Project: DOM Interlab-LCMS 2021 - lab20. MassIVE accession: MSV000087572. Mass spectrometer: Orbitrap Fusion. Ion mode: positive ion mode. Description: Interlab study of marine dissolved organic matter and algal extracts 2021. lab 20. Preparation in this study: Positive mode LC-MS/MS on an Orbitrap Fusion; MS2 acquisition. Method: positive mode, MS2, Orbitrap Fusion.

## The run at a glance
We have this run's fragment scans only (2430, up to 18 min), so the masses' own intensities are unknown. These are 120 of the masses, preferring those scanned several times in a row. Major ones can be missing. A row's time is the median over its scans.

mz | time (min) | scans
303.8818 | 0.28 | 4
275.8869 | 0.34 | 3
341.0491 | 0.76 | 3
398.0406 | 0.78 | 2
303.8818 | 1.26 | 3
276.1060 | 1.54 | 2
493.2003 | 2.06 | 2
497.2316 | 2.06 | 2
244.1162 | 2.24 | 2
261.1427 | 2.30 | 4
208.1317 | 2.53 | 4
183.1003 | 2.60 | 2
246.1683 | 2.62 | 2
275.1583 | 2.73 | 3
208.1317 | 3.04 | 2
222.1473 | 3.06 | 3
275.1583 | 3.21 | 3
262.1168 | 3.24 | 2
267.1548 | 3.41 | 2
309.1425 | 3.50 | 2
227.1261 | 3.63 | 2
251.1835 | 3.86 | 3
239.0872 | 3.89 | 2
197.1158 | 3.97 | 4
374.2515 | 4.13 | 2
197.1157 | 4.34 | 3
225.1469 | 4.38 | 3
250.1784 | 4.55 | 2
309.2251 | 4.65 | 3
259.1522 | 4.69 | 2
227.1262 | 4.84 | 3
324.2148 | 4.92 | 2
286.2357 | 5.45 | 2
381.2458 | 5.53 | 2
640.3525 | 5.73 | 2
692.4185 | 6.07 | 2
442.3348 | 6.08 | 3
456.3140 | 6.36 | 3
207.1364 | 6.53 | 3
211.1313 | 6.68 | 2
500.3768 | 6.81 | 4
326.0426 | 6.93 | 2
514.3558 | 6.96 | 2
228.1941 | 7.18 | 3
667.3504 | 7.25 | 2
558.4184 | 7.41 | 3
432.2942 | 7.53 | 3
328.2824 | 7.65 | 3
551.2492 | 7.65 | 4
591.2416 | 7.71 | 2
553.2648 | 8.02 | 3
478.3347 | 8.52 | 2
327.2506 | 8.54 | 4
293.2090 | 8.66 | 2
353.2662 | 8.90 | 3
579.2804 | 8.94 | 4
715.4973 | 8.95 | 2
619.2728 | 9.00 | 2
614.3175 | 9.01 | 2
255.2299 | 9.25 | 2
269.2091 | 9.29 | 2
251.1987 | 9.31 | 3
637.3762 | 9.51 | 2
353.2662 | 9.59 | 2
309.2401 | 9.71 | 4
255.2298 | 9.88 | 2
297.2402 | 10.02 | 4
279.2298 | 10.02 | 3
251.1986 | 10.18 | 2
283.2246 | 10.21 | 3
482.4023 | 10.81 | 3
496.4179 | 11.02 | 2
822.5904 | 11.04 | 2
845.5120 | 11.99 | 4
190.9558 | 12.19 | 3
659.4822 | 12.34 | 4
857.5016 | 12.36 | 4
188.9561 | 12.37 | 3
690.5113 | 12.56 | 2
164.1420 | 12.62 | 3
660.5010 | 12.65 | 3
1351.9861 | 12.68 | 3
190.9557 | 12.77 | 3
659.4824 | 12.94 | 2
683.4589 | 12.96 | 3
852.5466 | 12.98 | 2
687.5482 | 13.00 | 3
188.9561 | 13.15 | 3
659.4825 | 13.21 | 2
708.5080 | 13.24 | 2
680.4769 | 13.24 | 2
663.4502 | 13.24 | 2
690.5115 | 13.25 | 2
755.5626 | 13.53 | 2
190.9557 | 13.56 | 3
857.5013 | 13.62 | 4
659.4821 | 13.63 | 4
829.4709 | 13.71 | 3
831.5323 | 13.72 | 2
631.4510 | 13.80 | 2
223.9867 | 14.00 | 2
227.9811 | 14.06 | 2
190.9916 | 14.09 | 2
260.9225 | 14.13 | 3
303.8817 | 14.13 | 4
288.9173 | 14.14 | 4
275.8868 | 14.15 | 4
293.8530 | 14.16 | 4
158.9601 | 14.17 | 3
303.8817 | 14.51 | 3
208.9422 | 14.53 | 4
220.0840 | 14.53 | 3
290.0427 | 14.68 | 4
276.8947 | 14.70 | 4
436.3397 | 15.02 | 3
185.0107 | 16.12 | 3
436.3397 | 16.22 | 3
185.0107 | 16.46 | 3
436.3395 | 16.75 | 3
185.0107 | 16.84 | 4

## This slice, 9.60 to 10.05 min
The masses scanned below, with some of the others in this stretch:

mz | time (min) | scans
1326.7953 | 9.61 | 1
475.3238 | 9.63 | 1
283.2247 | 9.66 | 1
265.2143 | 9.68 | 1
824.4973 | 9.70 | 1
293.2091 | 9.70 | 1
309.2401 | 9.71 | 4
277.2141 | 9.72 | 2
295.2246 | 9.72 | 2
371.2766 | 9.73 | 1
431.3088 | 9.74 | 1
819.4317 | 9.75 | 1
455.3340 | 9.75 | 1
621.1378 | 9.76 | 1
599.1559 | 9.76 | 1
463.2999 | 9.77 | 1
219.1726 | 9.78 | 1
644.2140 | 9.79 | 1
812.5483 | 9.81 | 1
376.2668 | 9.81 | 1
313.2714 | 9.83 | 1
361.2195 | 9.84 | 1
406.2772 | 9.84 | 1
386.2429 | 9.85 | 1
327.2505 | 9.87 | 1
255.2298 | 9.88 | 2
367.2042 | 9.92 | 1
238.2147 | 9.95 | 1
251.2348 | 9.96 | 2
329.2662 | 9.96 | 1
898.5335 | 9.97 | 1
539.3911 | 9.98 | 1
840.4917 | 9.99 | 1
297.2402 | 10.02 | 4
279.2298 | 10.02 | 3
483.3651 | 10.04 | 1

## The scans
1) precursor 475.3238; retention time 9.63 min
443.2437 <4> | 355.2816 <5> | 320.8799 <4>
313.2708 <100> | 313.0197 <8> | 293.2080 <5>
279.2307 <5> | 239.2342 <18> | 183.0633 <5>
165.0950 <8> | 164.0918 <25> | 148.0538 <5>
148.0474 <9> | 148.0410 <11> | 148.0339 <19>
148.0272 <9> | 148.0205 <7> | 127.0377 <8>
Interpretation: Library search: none. No confident formula. Precursor loses C6H10O5 to 313.2708. Small ions: 164.0918 C7H10N5+, 127.0377 C6H7O3+.

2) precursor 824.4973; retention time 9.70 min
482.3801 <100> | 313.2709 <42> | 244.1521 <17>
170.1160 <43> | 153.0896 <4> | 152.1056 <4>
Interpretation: Likely formula C40H73NO16 ([M+H]+, ion C40H74NO16+). Estimated probability 0.84.

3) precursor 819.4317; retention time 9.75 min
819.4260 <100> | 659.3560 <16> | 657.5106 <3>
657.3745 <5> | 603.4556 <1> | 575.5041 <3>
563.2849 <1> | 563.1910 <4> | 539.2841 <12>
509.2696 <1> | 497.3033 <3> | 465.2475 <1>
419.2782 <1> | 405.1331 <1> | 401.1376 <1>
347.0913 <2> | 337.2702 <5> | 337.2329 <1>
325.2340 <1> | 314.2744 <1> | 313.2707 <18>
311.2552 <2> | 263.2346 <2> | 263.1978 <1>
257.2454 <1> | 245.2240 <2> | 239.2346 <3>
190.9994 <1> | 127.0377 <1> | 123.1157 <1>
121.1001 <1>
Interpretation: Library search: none. No confident formula. Small ions: 127.0377 C6H7O3+, 121.1001 C9H13+.

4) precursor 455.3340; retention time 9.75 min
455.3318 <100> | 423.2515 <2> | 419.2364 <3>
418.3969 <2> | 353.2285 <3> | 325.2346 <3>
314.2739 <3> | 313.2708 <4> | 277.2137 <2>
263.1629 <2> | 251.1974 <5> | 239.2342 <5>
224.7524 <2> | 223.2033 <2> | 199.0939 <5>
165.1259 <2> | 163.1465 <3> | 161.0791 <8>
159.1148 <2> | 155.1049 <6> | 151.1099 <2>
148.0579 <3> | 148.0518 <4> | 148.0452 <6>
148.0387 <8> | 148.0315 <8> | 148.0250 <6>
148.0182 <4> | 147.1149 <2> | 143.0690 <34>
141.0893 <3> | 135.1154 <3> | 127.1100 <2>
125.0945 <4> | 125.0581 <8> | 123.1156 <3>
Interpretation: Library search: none. Candidate ion formulas, none certain: C26H47O6+, score 0.35. Small ions: 161.0791 C7H13O4+, 155.1049 C9H15O2+, 143.0690 C7H11O3+, 135.1154 C10H15+, 125.0945 C8H13O+.

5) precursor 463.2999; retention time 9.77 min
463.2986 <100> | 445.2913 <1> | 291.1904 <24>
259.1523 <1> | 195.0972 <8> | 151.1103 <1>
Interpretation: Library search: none. Candidate ion formulas, none certain: C25H44NaO6+, score 0.12. Small ions: 151.1103 C10H15O+.

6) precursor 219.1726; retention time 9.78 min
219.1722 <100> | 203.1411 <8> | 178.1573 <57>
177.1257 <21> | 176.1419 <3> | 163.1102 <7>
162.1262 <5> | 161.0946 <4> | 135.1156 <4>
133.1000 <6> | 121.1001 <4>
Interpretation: Fragments: 203.1411 C14H19O+, 177.1257 C12H17O+, 163.1102 C11H15O+, 161.0946 C11H13O+, 135.1156 C10H15+, 133.1000 C10H13+. Likely formula C15H22O ([M+H]+, ion C15H23O+).

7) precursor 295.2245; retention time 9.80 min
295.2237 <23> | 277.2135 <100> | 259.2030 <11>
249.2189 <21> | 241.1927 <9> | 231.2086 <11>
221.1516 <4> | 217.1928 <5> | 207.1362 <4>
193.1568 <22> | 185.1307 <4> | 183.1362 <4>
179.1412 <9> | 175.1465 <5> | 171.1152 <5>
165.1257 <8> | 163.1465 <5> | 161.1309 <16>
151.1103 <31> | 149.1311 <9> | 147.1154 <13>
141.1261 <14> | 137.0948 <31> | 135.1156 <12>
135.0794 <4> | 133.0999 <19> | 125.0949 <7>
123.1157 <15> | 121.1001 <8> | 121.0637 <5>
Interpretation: Fragment formulas: 277.2135 C18H29O2+, 249.2189 C17H29O+, 193.1568 C13H21O+, 151.1103 C10H15O+, 137.0948 C9H13O+, 133.0999 C10H13+. Tentatively the lipid FA 18:3;O (C18H30O3, [M+H]+). Estimated probability 0.54.

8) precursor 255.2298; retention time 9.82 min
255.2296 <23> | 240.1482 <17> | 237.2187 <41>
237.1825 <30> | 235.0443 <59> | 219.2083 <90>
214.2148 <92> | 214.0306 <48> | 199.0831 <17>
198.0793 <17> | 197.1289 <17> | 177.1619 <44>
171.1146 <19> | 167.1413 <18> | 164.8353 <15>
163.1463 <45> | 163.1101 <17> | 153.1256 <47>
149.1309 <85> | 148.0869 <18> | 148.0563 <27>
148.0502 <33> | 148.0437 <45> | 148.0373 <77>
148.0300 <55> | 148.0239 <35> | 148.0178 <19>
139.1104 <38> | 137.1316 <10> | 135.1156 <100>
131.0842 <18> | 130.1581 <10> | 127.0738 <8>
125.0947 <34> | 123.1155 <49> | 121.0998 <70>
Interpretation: Fragment formulas: 219.2083 C16H27+, 135.1156 C10H15+, 121.0998 C9H13+. Composition C16H31O2+; not identified further.

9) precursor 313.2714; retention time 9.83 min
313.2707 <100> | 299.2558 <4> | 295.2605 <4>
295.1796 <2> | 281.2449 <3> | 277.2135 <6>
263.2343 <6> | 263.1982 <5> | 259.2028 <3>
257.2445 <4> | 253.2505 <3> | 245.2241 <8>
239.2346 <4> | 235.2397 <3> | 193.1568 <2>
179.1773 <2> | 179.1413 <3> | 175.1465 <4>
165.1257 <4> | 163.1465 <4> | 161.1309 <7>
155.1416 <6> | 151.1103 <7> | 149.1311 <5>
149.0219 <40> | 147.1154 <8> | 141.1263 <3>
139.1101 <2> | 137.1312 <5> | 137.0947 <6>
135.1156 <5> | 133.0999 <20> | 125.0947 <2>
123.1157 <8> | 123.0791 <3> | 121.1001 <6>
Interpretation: Fragment formulas: 245.2241 C18H29+, 133.0999 C10H13+. Best ion formula, uncertain: C19H37O3+. Estimated probability 0.89.

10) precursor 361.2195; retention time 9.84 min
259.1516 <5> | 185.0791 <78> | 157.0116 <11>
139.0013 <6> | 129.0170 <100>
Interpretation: Fragment formulas: 259.1516 C13H23O5+, 185.0791 C9H13O4+, 157.0116 C6H5O5+, 129.0170 C5H5O4+. [M+H]+ of C18H32O7, probably Tributyl citrate, CCCCOC(=O)CC(O)(CC(=O)OCCCC)C(=O)OCCCC. Estimated probability 0.82. Class: Carboxylic acids and derivatives.
Chance of each structure for C18H32O7 [M+H]+: Tributyl citrate, CCCCOC(=O)CC(O)(CC(=O)OCCCC)C(=O)OCCCC 82%; tris(2-methylpropyl) 2-hydroxypropane-1,2,3-tricarboxylate, CC(C)COC(=O)CC(O)(CC(=O)OCC(C)C)C(=O)OCC(C)C 5%; none of these 13%

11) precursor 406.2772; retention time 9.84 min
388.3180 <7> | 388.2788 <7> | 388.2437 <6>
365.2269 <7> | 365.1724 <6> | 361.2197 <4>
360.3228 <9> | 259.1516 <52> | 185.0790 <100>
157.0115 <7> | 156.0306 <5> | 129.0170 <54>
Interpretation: Fragment formulas: 361.2197 C18H33O7+, 259.1516 C13H23O5+, 185.0790 C9H13O4+, 157.0115 C6H5O5+, 129.0170 C5H5O4+. Likely formula C20H36O7 ([M+NH4]+, ion C20H40NO7+). Estimated probability 0.95. Class: Carboxylic acids and derivatives.
Chance of each structure for C20H36O7 [M+NH4]+: CCCCCCOC(=O)C(O)(CC(=O)OCCCC)CC(=O)OCCCC 28%; CCCCCCOC(=O)CC(O)(CC(=O)OCCCC)C(=O)OCCCC (in silico) 15%; tributyl 2-ethoxypropane-1,2,3-tricarboxylate, CCCCOC(=O)CC(CC(=O)OCCCC)(OCC)C(=O)OCCCC 4%; none of these 53%

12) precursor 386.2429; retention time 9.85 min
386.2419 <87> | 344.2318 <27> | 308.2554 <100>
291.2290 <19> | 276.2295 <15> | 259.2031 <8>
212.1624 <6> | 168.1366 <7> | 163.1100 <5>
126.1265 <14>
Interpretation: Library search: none. Candidate ion formulas, none certain: C20H37NO4P+, score 0.16. Precursor loses C2H2O to 344.2318. Small ions: 168.1366 C10H18NO+, 126.1265 C8H16N+.

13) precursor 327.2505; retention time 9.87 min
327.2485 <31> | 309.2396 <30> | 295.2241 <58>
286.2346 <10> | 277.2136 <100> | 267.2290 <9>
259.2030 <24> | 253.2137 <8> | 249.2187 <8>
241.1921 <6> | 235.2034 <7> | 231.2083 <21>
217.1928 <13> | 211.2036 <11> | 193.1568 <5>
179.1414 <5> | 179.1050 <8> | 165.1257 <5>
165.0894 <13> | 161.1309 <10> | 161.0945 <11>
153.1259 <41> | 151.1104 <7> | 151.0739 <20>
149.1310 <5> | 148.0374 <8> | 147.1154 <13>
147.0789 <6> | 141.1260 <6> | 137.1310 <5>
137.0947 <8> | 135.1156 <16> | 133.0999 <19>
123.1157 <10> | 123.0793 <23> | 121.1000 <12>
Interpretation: Assigned ions: 295.2241 C18H31O3+, 277.2136 C18H29O2+, 153.1259 C10H17O+. Likely formula C19H34O4 ([M+H]+, ion C19H35O4+). Estimated probability 0.92.

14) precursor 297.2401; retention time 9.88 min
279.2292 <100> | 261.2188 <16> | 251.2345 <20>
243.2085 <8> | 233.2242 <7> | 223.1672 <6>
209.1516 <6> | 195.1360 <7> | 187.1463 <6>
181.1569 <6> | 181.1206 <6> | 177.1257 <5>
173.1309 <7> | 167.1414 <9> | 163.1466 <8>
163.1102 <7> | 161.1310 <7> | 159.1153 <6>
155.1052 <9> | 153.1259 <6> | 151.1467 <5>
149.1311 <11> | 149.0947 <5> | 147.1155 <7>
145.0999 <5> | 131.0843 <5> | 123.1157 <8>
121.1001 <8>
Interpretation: Assigned ions: 279.2292 C18H31O2+, 261.2188 C18H29O+, 251.2345 C17H31O+, 167.1414 C11H19O+, 155.1052 C9H15O2+, 149.1311 C11H17+. Composition C18H33O3+; not identified further. Estimated probability 1.00.

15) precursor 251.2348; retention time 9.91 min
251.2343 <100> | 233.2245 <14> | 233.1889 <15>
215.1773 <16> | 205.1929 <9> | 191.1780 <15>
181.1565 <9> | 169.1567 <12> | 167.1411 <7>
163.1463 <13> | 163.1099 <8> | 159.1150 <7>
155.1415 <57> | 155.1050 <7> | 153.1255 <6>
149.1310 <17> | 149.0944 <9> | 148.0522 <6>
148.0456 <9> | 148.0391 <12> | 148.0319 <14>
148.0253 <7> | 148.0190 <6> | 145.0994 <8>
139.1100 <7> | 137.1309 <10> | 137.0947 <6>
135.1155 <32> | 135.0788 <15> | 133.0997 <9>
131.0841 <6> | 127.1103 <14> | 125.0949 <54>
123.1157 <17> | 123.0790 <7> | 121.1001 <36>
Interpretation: Assigned ions: 155.1415 C10H19O+, 135.1155 C10H15+, 125.0949 C8H13O+, 121.1001 C9H13+. Composition C17H31O+; not identified further. Estimated probability 0.99.

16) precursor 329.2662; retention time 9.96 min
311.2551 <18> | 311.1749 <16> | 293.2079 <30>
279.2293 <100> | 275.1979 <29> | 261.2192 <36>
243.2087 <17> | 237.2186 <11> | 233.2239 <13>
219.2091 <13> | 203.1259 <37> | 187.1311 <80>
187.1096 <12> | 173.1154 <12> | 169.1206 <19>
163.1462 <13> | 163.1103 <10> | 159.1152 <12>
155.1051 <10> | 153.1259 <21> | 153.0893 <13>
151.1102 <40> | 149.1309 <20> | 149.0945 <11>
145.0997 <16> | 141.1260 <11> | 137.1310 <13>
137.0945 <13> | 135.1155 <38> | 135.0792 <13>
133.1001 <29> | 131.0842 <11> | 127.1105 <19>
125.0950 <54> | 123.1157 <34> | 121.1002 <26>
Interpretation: Fragment formulas: 279.2293 C18H31O2+, 187.1311 C10H19O3+, 125.0950 C8H13O+. Likely formula C19H36O4 ([M+H]+, ion C19H37O4+). Estimated probability 0.93.

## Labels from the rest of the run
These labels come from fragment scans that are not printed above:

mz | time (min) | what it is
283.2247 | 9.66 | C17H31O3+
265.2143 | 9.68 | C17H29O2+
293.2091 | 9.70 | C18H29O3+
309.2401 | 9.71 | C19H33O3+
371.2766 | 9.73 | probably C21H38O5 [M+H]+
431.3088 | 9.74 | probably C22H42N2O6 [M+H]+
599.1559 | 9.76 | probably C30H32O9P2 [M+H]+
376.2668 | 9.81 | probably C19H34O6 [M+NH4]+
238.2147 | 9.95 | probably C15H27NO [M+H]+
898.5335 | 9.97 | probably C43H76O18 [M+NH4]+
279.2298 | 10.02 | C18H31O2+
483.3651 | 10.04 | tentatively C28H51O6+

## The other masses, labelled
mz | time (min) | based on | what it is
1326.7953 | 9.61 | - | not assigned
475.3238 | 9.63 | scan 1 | not assigned
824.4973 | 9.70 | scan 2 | probably C40H73NO16 [M+H]+
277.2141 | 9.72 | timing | probably [M+H-H2O]+ of the molecule that gives 295.2246 (tentatively FA 18:3;O)
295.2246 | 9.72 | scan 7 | tentatively FA 18:3;O, C18H30O3 [M+H]+
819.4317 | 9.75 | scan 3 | not assigned
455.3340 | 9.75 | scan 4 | not assigned
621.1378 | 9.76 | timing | probably [M+Na]+ of the molecule that gives 599.1559 (C30H32O9P2)
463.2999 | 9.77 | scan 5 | not assigned
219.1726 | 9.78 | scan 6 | probably C15H22O [M+H]+
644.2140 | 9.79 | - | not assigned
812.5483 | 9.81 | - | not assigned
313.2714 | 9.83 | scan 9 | tentatively C19H37O3+
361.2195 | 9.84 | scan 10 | likely Tributyl citrate, C18H32O7 [M+H]+, usually a lab contaminant
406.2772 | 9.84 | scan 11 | probably C20H36O7 [M+NH4]+
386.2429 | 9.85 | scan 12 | not assigned
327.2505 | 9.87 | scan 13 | probably C19H34O4 [M+H]+
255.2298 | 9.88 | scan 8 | probably C16H31O2+
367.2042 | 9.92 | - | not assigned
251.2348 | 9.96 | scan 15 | C17H31O+
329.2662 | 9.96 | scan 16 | probably C19H36O4 [M+H]+
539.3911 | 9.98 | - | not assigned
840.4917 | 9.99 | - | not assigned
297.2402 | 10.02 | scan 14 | C18H33O3+

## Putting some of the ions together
- At 9.72 min, 2 masses probably come from one molecule, tentatively FA 18:3;O (C18H30O3): 295.2246 [M+H]+ and 277.2141 [M+H-H2O]+.
- At 9.76 min, 2 masses probably come from one molecule, C30H32O9P2: 599.1559 [M+H]+ and 621.1378 [M+Na]+.